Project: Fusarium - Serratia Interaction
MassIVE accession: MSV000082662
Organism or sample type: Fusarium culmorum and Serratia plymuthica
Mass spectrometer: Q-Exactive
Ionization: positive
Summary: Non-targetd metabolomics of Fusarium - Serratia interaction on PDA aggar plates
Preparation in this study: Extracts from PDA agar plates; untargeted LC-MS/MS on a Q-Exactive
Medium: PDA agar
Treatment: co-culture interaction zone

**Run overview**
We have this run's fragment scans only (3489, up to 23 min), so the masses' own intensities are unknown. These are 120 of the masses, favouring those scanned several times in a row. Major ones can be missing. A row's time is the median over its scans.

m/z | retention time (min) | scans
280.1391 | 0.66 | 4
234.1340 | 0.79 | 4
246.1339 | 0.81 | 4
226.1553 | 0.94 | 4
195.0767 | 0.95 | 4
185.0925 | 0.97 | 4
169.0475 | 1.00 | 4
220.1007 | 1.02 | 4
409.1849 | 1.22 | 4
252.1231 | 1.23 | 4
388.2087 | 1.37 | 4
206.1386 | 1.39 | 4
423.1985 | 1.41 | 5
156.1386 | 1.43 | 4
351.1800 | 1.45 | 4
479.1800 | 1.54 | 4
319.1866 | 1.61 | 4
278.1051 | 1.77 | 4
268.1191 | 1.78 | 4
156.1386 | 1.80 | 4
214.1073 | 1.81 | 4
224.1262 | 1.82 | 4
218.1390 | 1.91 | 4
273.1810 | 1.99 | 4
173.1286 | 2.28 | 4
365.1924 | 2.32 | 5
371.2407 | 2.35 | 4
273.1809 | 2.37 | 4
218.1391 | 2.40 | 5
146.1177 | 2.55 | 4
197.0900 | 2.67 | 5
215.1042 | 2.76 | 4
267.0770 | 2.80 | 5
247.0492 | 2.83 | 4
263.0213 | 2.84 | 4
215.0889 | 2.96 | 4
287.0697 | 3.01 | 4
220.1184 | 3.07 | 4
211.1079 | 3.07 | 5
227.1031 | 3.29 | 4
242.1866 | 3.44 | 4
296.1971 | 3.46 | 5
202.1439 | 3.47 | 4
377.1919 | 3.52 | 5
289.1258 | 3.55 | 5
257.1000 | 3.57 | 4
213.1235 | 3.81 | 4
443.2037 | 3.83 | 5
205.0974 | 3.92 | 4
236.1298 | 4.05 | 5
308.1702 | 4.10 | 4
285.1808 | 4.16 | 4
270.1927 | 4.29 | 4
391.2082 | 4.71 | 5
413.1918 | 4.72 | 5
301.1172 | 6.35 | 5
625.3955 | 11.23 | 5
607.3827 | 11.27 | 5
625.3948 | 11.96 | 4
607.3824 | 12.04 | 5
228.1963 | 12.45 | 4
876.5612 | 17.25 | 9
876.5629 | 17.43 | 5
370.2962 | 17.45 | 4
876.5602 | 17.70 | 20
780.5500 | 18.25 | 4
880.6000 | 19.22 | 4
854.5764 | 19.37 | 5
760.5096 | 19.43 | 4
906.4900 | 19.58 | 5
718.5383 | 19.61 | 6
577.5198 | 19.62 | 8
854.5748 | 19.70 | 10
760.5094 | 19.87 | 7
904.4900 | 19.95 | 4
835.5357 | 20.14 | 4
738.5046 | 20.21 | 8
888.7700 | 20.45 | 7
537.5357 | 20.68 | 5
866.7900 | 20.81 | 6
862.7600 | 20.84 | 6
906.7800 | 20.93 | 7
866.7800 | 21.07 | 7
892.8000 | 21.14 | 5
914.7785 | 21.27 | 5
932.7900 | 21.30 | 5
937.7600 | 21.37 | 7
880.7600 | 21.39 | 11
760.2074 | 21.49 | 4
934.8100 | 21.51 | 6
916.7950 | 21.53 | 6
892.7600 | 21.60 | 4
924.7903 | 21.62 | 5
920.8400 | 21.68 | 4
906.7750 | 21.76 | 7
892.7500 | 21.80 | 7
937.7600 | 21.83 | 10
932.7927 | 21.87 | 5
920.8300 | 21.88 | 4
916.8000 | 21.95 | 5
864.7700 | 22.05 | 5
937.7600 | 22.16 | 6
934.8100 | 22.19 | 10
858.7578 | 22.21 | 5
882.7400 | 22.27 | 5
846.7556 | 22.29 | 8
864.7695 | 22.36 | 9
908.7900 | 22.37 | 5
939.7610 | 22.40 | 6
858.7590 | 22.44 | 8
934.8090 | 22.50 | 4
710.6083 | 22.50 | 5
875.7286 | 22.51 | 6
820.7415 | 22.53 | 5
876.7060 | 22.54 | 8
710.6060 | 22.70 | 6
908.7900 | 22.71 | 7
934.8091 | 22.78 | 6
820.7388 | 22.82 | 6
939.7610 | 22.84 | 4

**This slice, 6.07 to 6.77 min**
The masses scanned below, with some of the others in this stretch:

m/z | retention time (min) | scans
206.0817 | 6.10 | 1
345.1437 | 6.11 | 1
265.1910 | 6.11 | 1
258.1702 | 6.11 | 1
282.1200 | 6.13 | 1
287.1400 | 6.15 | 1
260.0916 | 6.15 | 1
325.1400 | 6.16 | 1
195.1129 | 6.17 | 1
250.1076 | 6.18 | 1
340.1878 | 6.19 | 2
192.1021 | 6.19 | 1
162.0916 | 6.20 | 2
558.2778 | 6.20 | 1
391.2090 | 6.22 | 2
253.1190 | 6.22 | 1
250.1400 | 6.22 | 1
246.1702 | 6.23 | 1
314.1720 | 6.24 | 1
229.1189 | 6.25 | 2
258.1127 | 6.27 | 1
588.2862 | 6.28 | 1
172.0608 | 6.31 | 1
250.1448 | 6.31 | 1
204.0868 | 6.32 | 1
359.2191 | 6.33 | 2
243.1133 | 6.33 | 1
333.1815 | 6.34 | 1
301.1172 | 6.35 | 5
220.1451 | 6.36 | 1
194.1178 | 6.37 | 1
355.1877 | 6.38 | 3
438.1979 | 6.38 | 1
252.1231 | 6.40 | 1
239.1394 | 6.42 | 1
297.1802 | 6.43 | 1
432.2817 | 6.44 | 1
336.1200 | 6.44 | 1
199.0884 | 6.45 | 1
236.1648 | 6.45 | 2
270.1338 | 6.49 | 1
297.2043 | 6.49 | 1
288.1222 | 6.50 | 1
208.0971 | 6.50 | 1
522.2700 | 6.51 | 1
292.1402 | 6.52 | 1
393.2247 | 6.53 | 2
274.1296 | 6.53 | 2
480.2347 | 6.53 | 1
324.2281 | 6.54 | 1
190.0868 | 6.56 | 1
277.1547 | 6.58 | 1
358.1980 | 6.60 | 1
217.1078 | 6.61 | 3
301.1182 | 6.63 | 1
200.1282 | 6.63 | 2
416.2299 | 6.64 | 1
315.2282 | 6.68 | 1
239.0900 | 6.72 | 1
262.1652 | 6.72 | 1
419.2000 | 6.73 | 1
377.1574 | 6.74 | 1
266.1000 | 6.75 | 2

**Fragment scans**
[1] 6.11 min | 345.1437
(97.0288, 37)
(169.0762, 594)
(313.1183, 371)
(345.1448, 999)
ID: Likely formula C18H20N2O5 ([M+H]+, ion C18H21N2O5+). Estimated probability 0.88.
Peak assignments:
  m/z 97.0288 C5H5O2+
  m/z 169.0762 C11H9N2+
  m/z 313.1183 C17H17N2O4+ (CH4O lost)
  m/z 345.1448 precursor

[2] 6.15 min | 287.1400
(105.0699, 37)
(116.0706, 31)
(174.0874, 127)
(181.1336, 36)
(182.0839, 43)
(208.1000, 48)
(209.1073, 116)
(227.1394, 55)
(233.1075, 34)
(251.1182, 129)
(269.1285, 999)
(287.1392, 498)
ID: Best ion formula, uncertain: C16H19N2O3+. Estimated probability 0.69.
Peak assignments:
  m/z 209.1073 C14H13N2+ (C2H6O3 lost)
  m/z 251.1182 C16H15N2O+ (2 H2O lost)
  m/z 269.1285 C16H17N2O2+ (H2O lost)
  m/z 287.1392 precursor
Chance of each structure for C16H18N2O3 [M+H]+:
  OCC(O)C(O)CCc1nccc2c1[nH]c1ccccc12 (in silico), p=0.12
  Epiisopiloturine, Cn1cnc(CC2COC(=O)C2C(O)c2ccccc2)c1, p=0.05
  Pilosine, Cn1cncc1CC1COC(=O)C1C(O)c1ccccc1, p=0.04
  none of these, p=0.79

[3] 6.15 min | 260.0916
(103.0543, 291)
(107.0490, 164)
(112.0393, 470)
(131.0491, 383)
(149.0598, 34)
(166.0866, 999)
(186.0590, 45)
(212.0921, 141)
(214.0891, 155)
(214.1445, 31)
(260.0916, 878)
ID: Best ion formula, uncertain: C14H14NO4+. Estimated probability 0.61.
Peak assignments:
  m/z 103.0543 C8H7+
  m/z 107.0490 C7H7O+
  m/z 112.0393 C5H6NO2+
  m/z 131.0491 C9H7O+
  m/z 260.0916 precursor

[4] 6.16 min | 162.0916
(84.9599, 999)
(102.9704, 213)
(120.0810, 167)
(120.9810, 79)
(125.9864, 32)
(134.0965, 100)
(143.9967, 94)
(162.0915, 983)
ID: Best ion formula, uncertain: C10H12NO+.

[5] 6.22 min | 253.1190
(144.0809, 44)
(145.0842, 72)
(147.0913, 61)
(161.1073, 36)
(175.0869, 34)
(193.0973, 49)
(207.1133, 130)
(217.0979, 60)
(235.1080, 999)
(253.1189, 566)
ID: Likely formula C12H16N2O4 ([M+H]+, ion C12H17N2O4+). Estimated probability 0.96.
Peak assignments:
  m/z 144.0809 C10H10N+
  m/z 147.0913 C9H11N2+
  m/z 193.0973 C10H13N2O2+ (C2H4O2 lost)
  m/z 207.1133 C11H15N2O2+ (CH2O2 lost)
  m/z 217.0979 C12H13N2O2+ (2 H2O lost)
  m/z 235.1080 C12H15N2O3+ (H2O lost)
  m/z 253.1189 precursor
Chance of each structure for C12H16N2O4 [M+H]+:
  3-ethyl-2,5-pyrazinedipropanoic acid, CCc1nc(CCC(=O)O)cnc1CCC(=O)O, p=0.19
  Cc1nc(CCC(=O)O)c(C)nc1CCC(=O)O, p=0.13
  OCC1Cc2nc3c(nc2CO1)C(CO)OCC3, p=0.05
  none of these, p=0.63

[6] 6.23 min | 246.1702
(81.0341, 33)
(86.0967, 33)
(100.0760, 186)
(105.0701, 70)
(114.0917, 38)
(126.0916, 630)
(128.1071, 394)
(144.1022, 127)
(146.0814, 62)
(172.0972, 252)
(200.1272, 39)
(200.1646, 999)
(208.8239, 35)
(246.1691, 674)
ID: The ion is C12H24NO4+. Estimated probability 1.00. Likely class: Carboxylic acids and derivatives.
Peak assignments:
  m/z 100.0760 C5H10NO+
  m/z 105.0701 C8H9+
  m/z 126.0916 C7H12NO+
  m/z 128.1071 C7H14NO+
  m/z 144.1022 C7H14NO2+
  m/z 146.0814 C6H12NO3+
  m/z 172.0972 C8H14NO3+ (C4H10O lost)
  m/z 200.1646 C11H22NO2+ (CH2O2 lost)
  m/z 246.1691 precursor

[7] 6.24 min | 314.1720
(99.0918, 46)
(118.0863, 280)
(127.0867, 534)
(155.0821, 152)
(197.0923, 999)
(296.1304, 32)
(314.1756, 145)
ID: Formula candidates: C14H24N3O5+ 0.89. The first would be C14H23N3O5 as [M+H]+. Under C14H24N3O5+: fragments: 197.0923 C9H13N2O3+, 155.0821 C7H11N2O2+, 127.0867 C6H11N2O+, 118.0863 C5H12NO2+, 99.0918 C5H11N2+.

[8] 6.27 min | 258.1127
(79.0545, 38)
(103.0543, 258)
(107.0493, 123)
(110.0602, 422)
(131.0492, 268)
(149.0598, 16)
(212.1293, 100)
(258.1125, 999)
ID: The ion is C15H16NO3+. Estimated probability 1.00.
Peak assignments:
  m/z 79.0545 C6H7+
  m/z 103.0543 C8H7+
  m/z 107.0493 C7H7O+
  m/z 110.0602 C6H8NO+
  m/z 131.0492 C9H7O+
  m/z 258.1125 precursor

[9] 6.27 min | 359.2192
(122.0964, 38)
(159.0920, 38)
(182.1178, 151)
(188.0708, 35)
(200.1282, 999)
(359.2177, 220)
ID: Likely formula C17H30N2O6 ([M+H]+, ion C17H31N2O6+). This scan alone may not settle the call. Estimated probability 0.81.
Peak assignments:
  m/z 182.1178 C10H16NO2+
  m/z 200.1282 C10H18NO3+
  m/z 359.2177 precursor

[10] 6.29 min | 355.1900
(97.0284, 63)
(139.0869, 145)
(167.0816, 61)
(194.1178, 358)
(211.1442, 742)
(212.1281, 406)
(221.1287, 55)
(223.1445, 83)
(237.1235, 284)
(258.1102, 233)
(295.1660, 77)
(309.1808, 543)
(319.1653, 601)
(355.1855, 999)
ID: Likely formula C17H26N2O6 ([M+H]+, ion C17H27N2O6+). Estimated probability 0.81.
Peak assignments:
  m/z 97.0284 C5H5O2+
  m/z 139.0869 C7H11N2O+
  m/z 167.0816 C8H11N2O2+
  m/z 194.1178 C11H16NO2+
  m/z 211.1442 C11H19N2O2+
  m/z 212.1281 C11H18NO3+
  m/z 221.1287 C12H17N2O2+
  m/z 223.1445 C12H19N2O2+
  m/z 237.1235 C12H17N2O3+
  m/z 258.1102 C12H18O6+•
  m/z 295.1660 C15H23N2O4+ (C2H4O2 lost)
  m/z 309.1808 C16H25N2O4+ (CH2O2 lost)
  m/z 319.1653 C17H23N2O4+ (2 H2O lost)
  m/z 355.1855 precursor
Chance of each structure for C17H26N2O6 [M+H]+:
  CC(C)CC1C(=O)N2CCCC2C2(O)OC(C(=O)O)(C(C)C)C(=O)N12, p=0.26
  none of these, p=0.74

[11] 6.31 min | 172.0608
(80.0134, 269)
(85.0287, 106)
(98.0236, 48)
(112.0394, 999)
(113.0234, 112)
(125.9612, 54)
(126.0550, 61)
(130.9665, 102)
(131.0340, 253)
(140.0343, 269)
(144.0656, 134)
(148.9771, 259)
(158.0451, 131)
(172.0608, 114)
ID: The ion is C7H10NO4+. Estimated probability 1.00. Likely class: Carboxylic acids and derivatives.
Peak assignments:
  m/z 80.0134 C4H2NO+ (C3H8O3 lost)
  m/z 85.0287 C4H5O2+ (C3H5NO2 lost)
  m/z 98.0236 C4H4NO2+ (C3H6O2 lost)
  m/z 112.0394 C5H6NO2+ (C2H4O2 lost)
  m/z 113.0234 C5H5O3+ (C2H5NO lost)
  m/z 126.0550 C6H8NO2+ (CH2O2 lost)
  m/z 131.0340 C5H7O4+ (C2H3N lost)
  m/z 140.0343 C6H6NO3+ (CH4O lost)
  m/z 144.0656 C6H10NO3+ (CO lost)
  m/z 158.0451 C6H8NO4+ (CH2 lost)
  m/z 172.0608 precursor

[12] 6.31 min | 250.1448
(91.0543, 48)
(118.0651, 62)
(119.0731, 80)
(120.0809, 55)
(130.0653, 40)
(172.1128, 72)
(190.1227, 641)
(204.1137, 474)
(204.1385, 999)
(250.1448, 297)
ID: The ion is C14H20NO3+. Estimated probability 1.00.
Peak assignments:
  m/z 91.0543 C7H7+
  m/z 118.0651 C8H8N+
  m/z 120.0809 C8H10N+
  m/z 130.0653 C9H8N+
  m/z 172.1128 C12H14N+ (C2H6O3 lost)
  m/z 190.1227 C12H16NO+ (C2H4O2 lost)
  m/z 204.1137 C13H16O2+•
  m/z 204.1385 C13H18NO+ (CH2O2 lost)
  m/z 250.1448 precursor

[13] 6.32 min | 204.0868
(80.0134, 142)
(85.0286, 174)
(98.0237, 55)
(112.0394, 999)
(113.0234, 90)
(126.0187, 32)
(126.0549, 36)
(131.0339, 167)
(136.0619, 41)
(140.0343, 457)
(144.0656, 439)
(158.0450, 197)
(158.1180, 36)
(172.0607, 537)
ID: The ion is C8H14NO5+. Estimated probability 0.99.
Peak assignments:
  m/z 80.0134 C4H2NO+
  m/z 85.0286 C4H5O2+
  m/z 98.0237 C4H4NO2+
  m/z 112.0394 C5H6NO2+ (C3H8O3 lost)
  m/z 113.0234 C5H5O3+ (C3H9NO2 lost)
  m/z 131.0339 C5H7O4+ (C3H7NO lost)
  m/z 140.0343 C6H6NO3+
  m/z 144.0656 C6H10NO3+ (C2H4O2 lost)
  m/z 158.0450 C6H8NO4+ (C2H6O lost)
  m/z 172.0607 C7H10NO4+ (CH4O lost)

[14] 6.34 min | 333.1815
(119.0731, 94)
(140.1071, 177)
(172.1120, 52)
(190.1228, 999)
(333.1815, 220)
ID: Likely formula C18H24N2O4 ([M+H]+, ion C18H25N2O4+). Estimated probability 0.91. Likely class: Carboxylic acids and derivatives.
Peak assignments:
  m/z 140.1071 C8H14NO+
  m/z 172.1120 C12H14N+
  m/z 190.1228 C12H16NO+
  m/z 333.1815 precursor

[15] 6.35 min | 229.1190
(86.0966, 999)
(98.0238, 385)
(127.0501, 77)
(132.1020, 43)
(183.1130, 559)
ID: Likely formula C10H16N2O4 ([M+H]+, ion C10H17N2O4+). Estimated probability 0.99. Likely class: Carboxylic acids and derivatives.
Peak assignments:
  m/z 86.0966 C5H12N+
  m/z 98.0238 C4H4NO2+
  m/z 127.0501 C5H7N2O2+
  m/z 132.1020 C6H14NO2+ (C4H3NO2 lost)
  m/z 183.1130 C9H15N2O2+ (CH2O2 lost)
Chance of each structure for C10H16N2O4 [M+H]+:
  CC(C)CC(NC(=O)C=CC(N)=O)C(=O)O (in silico), p=0.16
  CCC(C)C(NC(=O)C=CC(N)=O)C(=O)O (in silico), p=0.05
  none of these, p=0.79

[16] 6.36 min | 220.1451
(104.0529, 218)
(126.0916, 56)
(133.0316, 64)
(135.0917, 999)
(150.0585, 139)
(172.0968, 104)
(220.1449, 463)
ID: Best ion formula, uncertain: C12H18N3O+. Estimated probability 0.55.
Peak assignments:
  m/z 126.0916 C7H12NO+ (C5H6N2 lost)
  m/z 135.0917 C8H11N2+ (C4H7NO lost)
  m/z 220.1449 precursor
Chance of each structure for C12H17N3O [M+H]+:
  Cn1ncc2c1CCCC2NC(=O)C1CC1, p=0.18
  none of these, p=0.82

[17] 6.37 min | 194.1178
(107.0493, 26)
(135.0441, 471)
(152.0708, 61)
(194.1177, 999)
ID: The ion is C11H16NO2+. Estimated probability 0.99.
Peak assignments:
  m/z 107.0493 C7H7O+ (C4H9NO lost)
  m/z 135.0441 C8H7O2+ (C3H9N lost)
  m/z 152.0708 C8H10NO2+ (C3H6 lost)
  m/z 194.1177 precursor
Chance of each structure for C11H16NO2 [M]+:
  (4-carboxyphenyl)methyl-trimethylazanium, C[N+](C)(C)Cc1ccc(C(=O)O)cc1, p=0.15
  C[N+](C)(C)CC(=O)c1ccc(O)cc1 (in silico), p=0.07
  none of these, p=0.78

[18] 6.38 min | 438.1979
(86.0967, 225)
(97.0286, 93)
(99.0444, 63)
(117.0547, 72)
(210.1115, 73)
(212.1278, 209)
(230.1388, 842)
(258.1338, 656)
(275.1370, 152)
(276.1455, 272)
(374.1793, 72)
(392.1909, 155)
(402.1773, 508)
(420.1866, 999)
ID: The ion is C18H32NO11+. Estimated probability 0.99.
Peak assignments:
  m/z 86.0967 C5H12N+
  m/z 97.0286 C5H5O2+
  m/z 99.0444 C5H7O2+
  m/z 117.0547 C5H9O3+
  m/z 210.1115 C11H16NO3+
  m/z 212.1278 C11H18NO3+
  m/z 230.1388 C11H20NO4+
  m/z 258.1338 C12H20NO5+
  m/z 276.1455 C12H22NO6+
  m/z 392.1909 C17H30NO9+ (CH2O2 lost)
  m/z 402.1773 C18H28NO9+ (2 H2O lost)
  m/z 420.1866 C18H30NO10+ (H2O lost)

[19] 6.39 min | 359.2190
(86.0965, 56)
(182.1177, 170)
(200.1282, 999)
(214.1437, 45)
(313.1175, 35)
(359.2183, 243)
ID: Likely formula C17H30N2O6 ([M+H]+, ion C17H31N2O6+). Estimated probability 0.98. Likely class: Carboxylic acids and derivatives.
Peak assignments:
  m/z 86.0965 C5H12N+
  m/z 182.1177 C10H16NO2+
  m/z 200.1282 C10H18NO3+
  m/z 214.1437 C11H20NO3+
  m/z 359.2183 precursor

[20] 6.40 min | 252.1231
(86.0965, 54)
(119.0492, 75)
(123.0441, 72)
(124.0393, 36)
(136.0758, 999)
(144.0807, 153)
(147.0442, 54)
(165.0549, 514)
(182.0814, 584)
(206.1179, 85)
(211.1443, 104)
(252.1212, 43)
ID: Neutral formula C13H17NO4 ([M+H]+); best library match Tyr-C4:0, SMILES CCCC(=O)NC(Cc1ccc(O)cc1)C(=O)O. Regioisomers cannot be ruled out by MS2.
Peak assignments:
  m/z 119.0492 C8H7O+
  m/z 123.0441 C7H7O2+
  m/z 136.0758 C8H10NO+ tyrosine immonium
  m/z 147.0442 C9H7O2+
  m/z 165.0549 C9H9O3+ from *C(Cc1ccc(O)cc1)C(=O)O
  m/z 182.0814 C9H12NO3+ from *NC(Cc1ccc(O)cc1)C(=O)O
  m/z 206.1179 C12H16NO2+ (CH2O2 lost)
  m/z 252.1212 precursor

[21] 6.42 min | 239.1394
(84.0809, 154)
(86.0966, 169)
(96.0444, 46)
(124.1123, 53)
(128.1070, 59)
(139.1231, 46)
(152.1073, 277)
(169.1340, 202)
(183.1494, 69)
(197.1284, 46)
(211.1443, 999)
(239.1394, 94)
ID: The ion is C12H19N2O3+. Estimated probability 0.94. Likely class: Carboxylic acids and derivatives.
Peak assignments:
  m/z 84.0809 C5H10N+
  m/z 86.0966 C5H12N+
  m/z 96.0444 C5H6NO+
  m/z 124.1123 C8H14N+
  m/z 128.1070 C7H14NO+
  m/z 139.1231 C8H15N2+
  m/z 152.1073 C9H14NO+ (C3H5NO2 lost)
  m/z 169.1340 C9H17N2O+ (C3H2O2 lost)
  m/z 183.1494 C10H19N2O+ (C2O2 lost)
  m/z 197.1284 C10H17N2O2+ (C2H2O lost)
  m/z 211.1443 C11H19N2O2+ (CO lost)
  m/z 239.1394 precursor

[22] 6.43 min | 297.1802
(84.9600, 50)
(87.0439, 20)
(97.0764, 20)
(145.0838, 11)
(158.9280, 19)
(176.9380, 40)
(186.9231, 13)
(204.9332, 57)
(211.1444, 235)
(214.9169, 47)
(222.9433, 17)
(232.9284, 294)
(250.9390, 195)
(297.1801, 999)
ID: Reads as inorganic or metal-containing ion. Estimated probability 0.80.

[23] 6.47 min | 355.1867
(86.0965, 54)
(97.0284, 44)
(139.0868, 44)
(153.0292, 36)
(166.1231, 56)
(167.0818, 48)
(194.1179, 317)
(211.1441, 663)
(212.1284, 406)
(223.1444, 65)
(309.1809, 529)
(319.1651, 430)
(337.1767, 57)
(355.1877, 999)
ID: Likely formula C17H26N2O6 ([M+H]+, ion C17H27N2O6+). Estimated probability 0.84.
Peak assignments:
  m/z 86.0965 C5H12N+
  m/z 97.0284 C5H5O2+
  m/z 139.0868 C7H11N2O+
  m/z 153.0292 C6H5N2O3+
  m/z 166.1231 C10H16NO+
  m/z 167.0818 C8H11N2O2+
  m/z 194.1179 C11H16NO2+
  m/z 211.1441 C11H19N2O2+
  m/z 212.1284 C11H18NO3+
  m/z 223.1444 C12H19N2O2+
  m/z 309.1809 C16H25N2O4+ (CH2O2 lost)
  m/z 319.1651 C17H23N2O4+ (2 H2O lost)
  m/z 337.1767 C17H25N2O5+ (H2O lost)
  m/z 355.1877 precursor
Chance of each structure for C17H26N2O6 [M+H]+:
  CC(C)CC1C(=O)N2CCCC2C2(O)OC(C(=O)O)(C(C)C)C(=O)N12, p=0.27
  none of these, p=0.73

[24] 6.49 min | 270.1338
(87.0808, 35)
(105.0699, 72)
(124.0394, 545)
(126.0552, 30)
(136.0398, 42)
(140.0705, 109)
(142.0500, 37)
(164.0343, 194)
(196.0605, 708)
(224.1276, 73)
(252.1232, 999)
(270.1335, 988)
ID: Likely formula C13H19NO5 ([M+H]+, ion C13H20NO5+). Estimated probability 0.87. Likely class: Carboxylic acids and derivatives.
Peak assignments:
  m/z 105.0699 C8H9+
  m/z 124.0394 C6H6NO2+
  m/z 136.0398 C7H6NO2+
  m/z 140.0705 C7H10NO2+
  m/z 196.0605 C9H10NO4+ (C4H10O lost)
  m/z 224.1276 C12H18NO3+ (CH2O2 lost)
  m/z 252.1232 C13H18NO4+ (H2O lost)
  m/z 270.1335 precursor
Chance of each structure for C13H19NO5 [M+H]+:
  COC(O)(CC(C)C)C1Oc2cc(C)[nH]c(=O)c2O1, p=0.13
  none of these, p=0.87

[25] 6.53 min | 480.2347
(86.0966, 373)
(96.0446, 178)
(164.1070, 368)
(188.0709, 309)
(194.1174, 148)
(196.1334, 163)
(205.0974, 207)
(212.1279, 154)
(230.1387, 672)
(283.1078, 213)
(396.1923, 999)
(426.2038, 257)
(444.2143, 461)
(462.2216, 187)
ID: Likely formula C23H33N3O8 ([M+H]+, ion C23H34N3O8+). Estimated probability 0.91. Likely class: Carboxylic acids and derivatives.
Peak assignments:
  m/z 86.0966 C5H12N+
  m/z 96.0446 C5H6NO+
  m/z 164.1070 C10H14NO+
  m/z 188.0709 C11H10NO2+
  m/z 194.1174 C11H16NO2+
  m/z 196.1334 C11H18NO2+
  m/z 205.0974 C11H13N2O2+
  m/z 212.1279 C11H18NO3+
  m/z 230.1387 C11H20NO4+
  m/z 396.1923 C22H26N3O4+
  m/z 426.2038 C23H28N3O5+ (3 H2O lost)
  m/z 444.2143 C23H30N3O6+ (2 H2O lost)
  m/z 462.2216 C23H32N3O7+ (H2O lost)
Chance of each structure for C23H33N3O8 [M+H]+:
  CC(C)CC(NCC(=O)C(O)C(O)C(O)CO)C(=O)NC(Cc1c[nH]c2ccccc12)C(=O)O (in silico), p=0.15
  CCC(C)C(NCC(=O)C(O)C(O)C(O)CO)C(=O)NC(Cc1c[nH]c2ccccc12)C(=O)O (in silico), p=0.04
  none of these, p=0.81

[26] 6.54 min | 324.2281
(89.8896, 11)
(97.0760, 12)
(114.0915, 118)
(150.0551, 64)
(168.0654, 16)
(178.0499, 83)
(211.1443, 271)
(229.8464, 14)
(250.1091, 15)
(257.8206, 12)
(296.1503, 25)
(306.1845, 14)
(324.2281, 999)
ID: Best ion formula, uncertain: C17H30N3O3+. Estimated probability 0.58.
Peak assignments:
  m/z 97.0760 C5H9N2+
  m/z 114.0915 C6H12NO+
  m/z 150.0551 C8H8NO2+
  m/z 168.0654 C8H10NO3+
  m/z 178.0499 C9H8NO3+
  m/z 211.1443 C11H19N2O2+
  m/z 324.2281 precursor

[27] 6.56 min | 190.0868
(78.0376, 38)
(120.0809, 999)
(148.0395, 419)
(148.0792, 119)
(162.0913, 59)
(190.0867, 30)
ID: The ion is C11H12NO2+. Estimated probability 1.00.
Peak assignments:
  m/z 120.0809 C8H10N+ (C3H2O2 lost)
  m/z 148.0395 C8H6NO2+ (C3H6 lost)
  m/z 162.0913 C10H12NO+ (CO lost)
  m/z 190.0867 precursor

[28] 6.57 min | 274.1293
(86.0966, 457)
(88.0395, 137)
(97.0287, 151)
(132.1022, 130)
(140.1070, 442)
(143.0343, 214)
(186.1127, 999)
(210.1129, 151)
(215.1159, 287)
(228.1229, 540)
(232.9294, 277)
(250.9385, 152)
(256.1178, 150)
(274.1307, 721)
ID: The ion is C12H20NO6+. Estimated probability 0.99.
Peak assignments:
  m/z 86.0966 C5H12N+
  m/z 88.0395 C3H6NO2+
  m/z 97.0287 C5H5O2+
  m/z 132.1022 C6H14NO2+
  m/z 140.1070 C8H14NO+
  m/z 143.0343 C6H7O4+
  m/z 186.1127 C9H16NO3+ (C3H4O3 lost)
  m/z 210.1129 C11H16NO3+ (CH2O2 + H2O lost)
  m/z 228.1229 C11H18NO4+ (CH2O2 lost)
  m/z 256.1178 C12H18NO5+ (H2O lost)
  m/z 274.1307 precursor

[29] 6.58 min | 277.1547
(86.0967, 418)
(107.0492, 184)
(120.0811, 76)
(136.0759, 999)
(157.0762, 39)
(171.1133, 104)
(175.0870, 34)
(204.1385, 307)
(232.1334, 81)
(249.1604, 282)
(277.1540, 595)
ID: [M+H]+ of C15H20N2O3. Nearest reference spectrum Cyclo(Tyr-Leu), CC(C)CC1NC(=O)C(Cc2ccc(O)cc2)NC1=O; the fit is partial, so an isomer is as likely. Class: Carboxylic acids and derivatives.
Peak assignments:
  m/z 86.0967 C5H12N+
  m/z 107.0492 C7H7O+
  m/z 136.0759 C8H10NO+
  m/z 171.1133 C8H15N2O2+
  m/z 232.1334 C14H18NO2+ (CH3NO lost)
  m/z 249.1604 C14H21N2O2+ (CO lost)
  m/z 277.1540 precursor

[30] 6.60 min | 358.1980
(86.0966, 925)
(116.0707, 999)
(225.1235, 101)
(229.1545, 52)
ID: Likely formula C16H27N3O6 ([M+H]+, ion C16H28N3O6+). Estimated probability 0.97. Likely class: Carboxylic acids and derivatives.
Peak assignments:
  m/z 86.0966 C5H12N+
  m/z 116.0707 C5H10NO2+
  m/z 225.1235 C11H17N2O3+
  m/z 229.1545 C11H21N2O3+
Chance of each structure for C16H27N3O6 [M+H]+:
  CCC(C)C(NC(=O)C(CO)NC(C)=O)C(=O)N1CCCC1C(=O)O (in silico), p=0.12
  none of these, p=0.88

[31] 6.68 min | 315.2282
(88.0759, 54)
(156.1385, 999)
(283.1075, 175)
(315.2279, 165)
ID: Likely formula C16H30N2O4 ([M+H]+, ion C16H31N2O4+). Estimated probability 0.71. Likely class: Carboxylic acids and derivatives.
Peak assignments:
  m/z 88.0759 C4H10NO+
  m/z 156.1385 C9H18NO+
  m/z 315.2279 precursor

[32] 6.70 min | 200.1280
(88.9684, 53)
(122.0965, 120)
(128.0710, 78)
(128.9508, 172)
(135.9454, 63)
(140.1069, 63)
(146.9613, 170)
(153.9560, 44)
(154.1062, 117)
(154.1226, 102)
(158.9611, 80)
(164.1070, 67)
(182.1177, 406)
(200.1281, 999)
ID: The ion is C10H18NO3+. Estimated probability 0.97.
Peak assignments:
  m/z 122.0965 C8H12N+ (C2H6O3 lost)
  m/z 128.0710 C6H10NO2+ (C4H8O lost)
  m/z 140.1069 C8H14NO+ (C2H4O2 lost)
  m/z 154.1226 C9H16NO+ (CH2O2 lost)
  m/z 164.1070 C10H14NO+ (2 H2O lost)
  m/z 182.1177 C10H16NO2+ (H2O lost)
  m/z 200.1281 precursor

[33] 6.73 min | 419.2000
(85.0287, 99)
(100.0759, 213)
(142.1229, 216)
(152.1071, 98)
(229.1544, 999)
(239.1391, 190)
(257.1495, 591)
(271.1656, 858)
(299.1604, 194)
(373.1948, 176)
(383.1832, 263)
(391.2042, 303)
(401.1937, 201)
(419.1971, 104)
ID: The ion is C18H31N2O9+. Estimated probability 0.97.
Peak assignments:
  m/z 85.0287 C4H5O2+
  m/z 100.0759 C5H10NO+
  m/z 142.1229 C8H16NO+
  m/z 152.1071 C9H14NO+
  m/z 229.1544 C11H21N2O3+
  m/z 239.1391 C12H19N2O3+
  m/z 257.1495 C12H21N2O4+
  m/z 271.1656 C13H23N2O4+
  m/z 299.1604 C14H23N2O5+
  m/z 373.1948 C17H29N2O7+ (CH2O2 lost)
  m/z 383.1832 C18H27N2O7+ (2 H2O lost)
  m/z 401.1937 C18H29N2O8+ (H2O lost)

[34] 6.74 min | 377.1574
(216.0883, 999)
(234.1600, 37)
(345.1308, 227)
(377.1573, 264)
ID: Losses from the precursor: CH4O to 345.1308.

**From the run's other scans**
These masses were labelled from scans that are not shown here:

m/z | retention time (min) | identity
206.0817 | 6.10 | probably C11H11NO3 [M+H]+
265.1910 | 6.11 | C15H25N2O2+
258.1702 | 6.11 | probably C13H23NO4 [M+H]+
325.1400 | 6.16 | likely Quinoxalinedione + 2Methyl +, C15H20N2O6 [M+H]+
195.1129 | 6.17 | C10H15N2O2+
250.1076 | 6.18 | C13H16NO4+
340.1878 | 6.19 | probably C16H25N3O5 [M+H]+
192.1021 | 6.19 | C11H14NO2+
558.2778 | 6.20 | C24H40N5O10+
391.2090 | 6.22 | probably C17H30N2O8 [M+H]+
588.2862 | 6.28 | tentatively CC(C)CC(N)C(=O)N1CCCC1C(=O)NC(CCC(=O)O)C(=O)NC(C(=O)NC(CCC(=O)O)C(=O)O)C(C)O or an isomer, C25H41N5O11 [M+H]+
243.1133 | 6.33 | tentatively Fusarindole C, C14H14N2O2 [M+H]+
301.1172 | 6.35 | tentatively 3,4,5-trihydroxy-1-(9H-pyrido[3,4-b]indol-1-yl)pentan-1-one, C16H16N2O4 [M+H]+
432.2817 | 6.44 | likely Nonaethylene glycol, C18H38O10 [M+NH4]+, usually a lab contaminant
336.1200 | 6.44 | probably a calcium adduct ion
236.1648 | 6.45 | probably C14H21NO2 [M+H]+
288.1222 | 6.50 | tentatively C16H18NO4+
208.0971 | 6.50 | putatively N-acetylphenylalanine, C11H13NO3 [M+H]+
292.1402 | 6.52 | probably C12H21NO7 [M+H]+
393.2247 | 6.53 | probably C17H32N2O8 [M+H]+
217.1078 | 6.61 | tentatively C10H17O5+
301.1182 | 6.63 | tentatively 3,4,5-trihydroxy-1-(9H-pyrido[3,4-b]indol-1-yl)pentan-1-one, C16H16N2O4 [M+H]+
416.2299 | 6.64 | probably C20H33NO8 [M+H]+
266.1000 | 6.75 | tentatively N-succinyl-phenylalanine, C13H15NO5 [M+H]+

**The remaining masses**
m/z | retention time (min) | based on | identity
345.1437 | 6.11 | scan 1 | probably C18H20N2O5 [M+H]+
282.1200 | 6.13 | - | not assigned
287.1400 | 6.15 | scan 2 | tentatively C16H19N2O3+
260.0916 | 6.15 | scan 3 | tentatively C14H14NO4+
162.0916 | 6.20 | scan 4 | tentatively C10H12NO+
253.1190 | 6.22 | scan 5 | probably C12H16N2O4 [M+H]+
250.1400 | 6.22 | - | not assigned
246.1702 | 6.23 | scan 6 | C12H24NO4+
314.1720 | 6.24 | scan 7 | not assigned
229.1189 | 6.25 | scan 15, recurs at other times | probably C10H16N2O4 [M+H]+ (perhaps background, or a peak's tail)
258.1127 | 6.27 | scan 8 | C15H16NO3+
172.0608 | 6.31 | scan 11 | C7H10NO4+
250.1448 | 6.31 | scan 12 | C14H20NO3+
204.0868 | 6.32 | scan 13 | C8H14NO5+
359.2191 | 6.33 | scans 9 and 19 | probably C17H30N2O6 [M+H]+
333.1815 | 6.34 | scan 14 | probably C18H24N2O4 [M+H]+
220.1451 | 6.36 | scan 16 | tentatively C12H18N3O+
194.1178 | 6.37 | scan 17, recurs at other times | C11H16NO2+ (perhaps background, or a peak's tail)
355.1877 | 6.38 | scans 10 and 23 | probably C17H26N2O6 [M+H]+
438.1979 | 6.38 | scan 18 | C18H32NO11+
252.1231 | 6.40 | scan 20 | putatively Tyr-C4:0, C13H17NO4 [M+H]+
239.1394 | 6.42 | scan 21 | C12H19N2O3+
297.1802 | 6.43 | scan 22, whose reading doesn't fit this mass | not assigned
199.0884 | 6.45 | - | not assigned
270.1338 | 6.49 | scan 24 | probably C13H19NO5 [M+H]+
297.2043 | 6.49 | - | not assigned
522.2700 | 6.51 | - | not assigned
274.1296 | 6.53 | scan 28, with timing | probably [M+H-H2O]+ of the molecule that gives 292.1402 (C12H21NO7)
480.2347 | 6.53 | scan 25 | probably C23H33N3O8 [M+H]+
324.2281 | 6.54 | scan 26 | tentatively C17H30N3O3+
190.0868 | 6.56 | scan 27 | C11H12NO2+
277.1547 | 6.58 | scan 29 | tentatively Cyclo(Tyr-Leu) or an isomer, C15H20N2O3 [M+H]+
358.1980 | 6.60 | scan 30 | probably C16H27N3O6 [M+H]+
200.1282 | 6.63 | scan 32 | C10H18NO3+
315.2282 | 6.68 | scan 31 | probably C16H30N2O4 [M+H]+
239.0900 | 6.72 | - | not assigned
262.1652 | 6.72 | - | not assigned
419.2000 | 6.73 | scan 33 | C18H31N2O9+
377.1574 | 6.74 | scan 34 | not assigned

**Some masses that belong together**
- At 6.52 min, 2 masses probably come from one molecule, C12H21NO7: 292.1402 [M+H]+ and 274.1296 [M+H-H2O]+.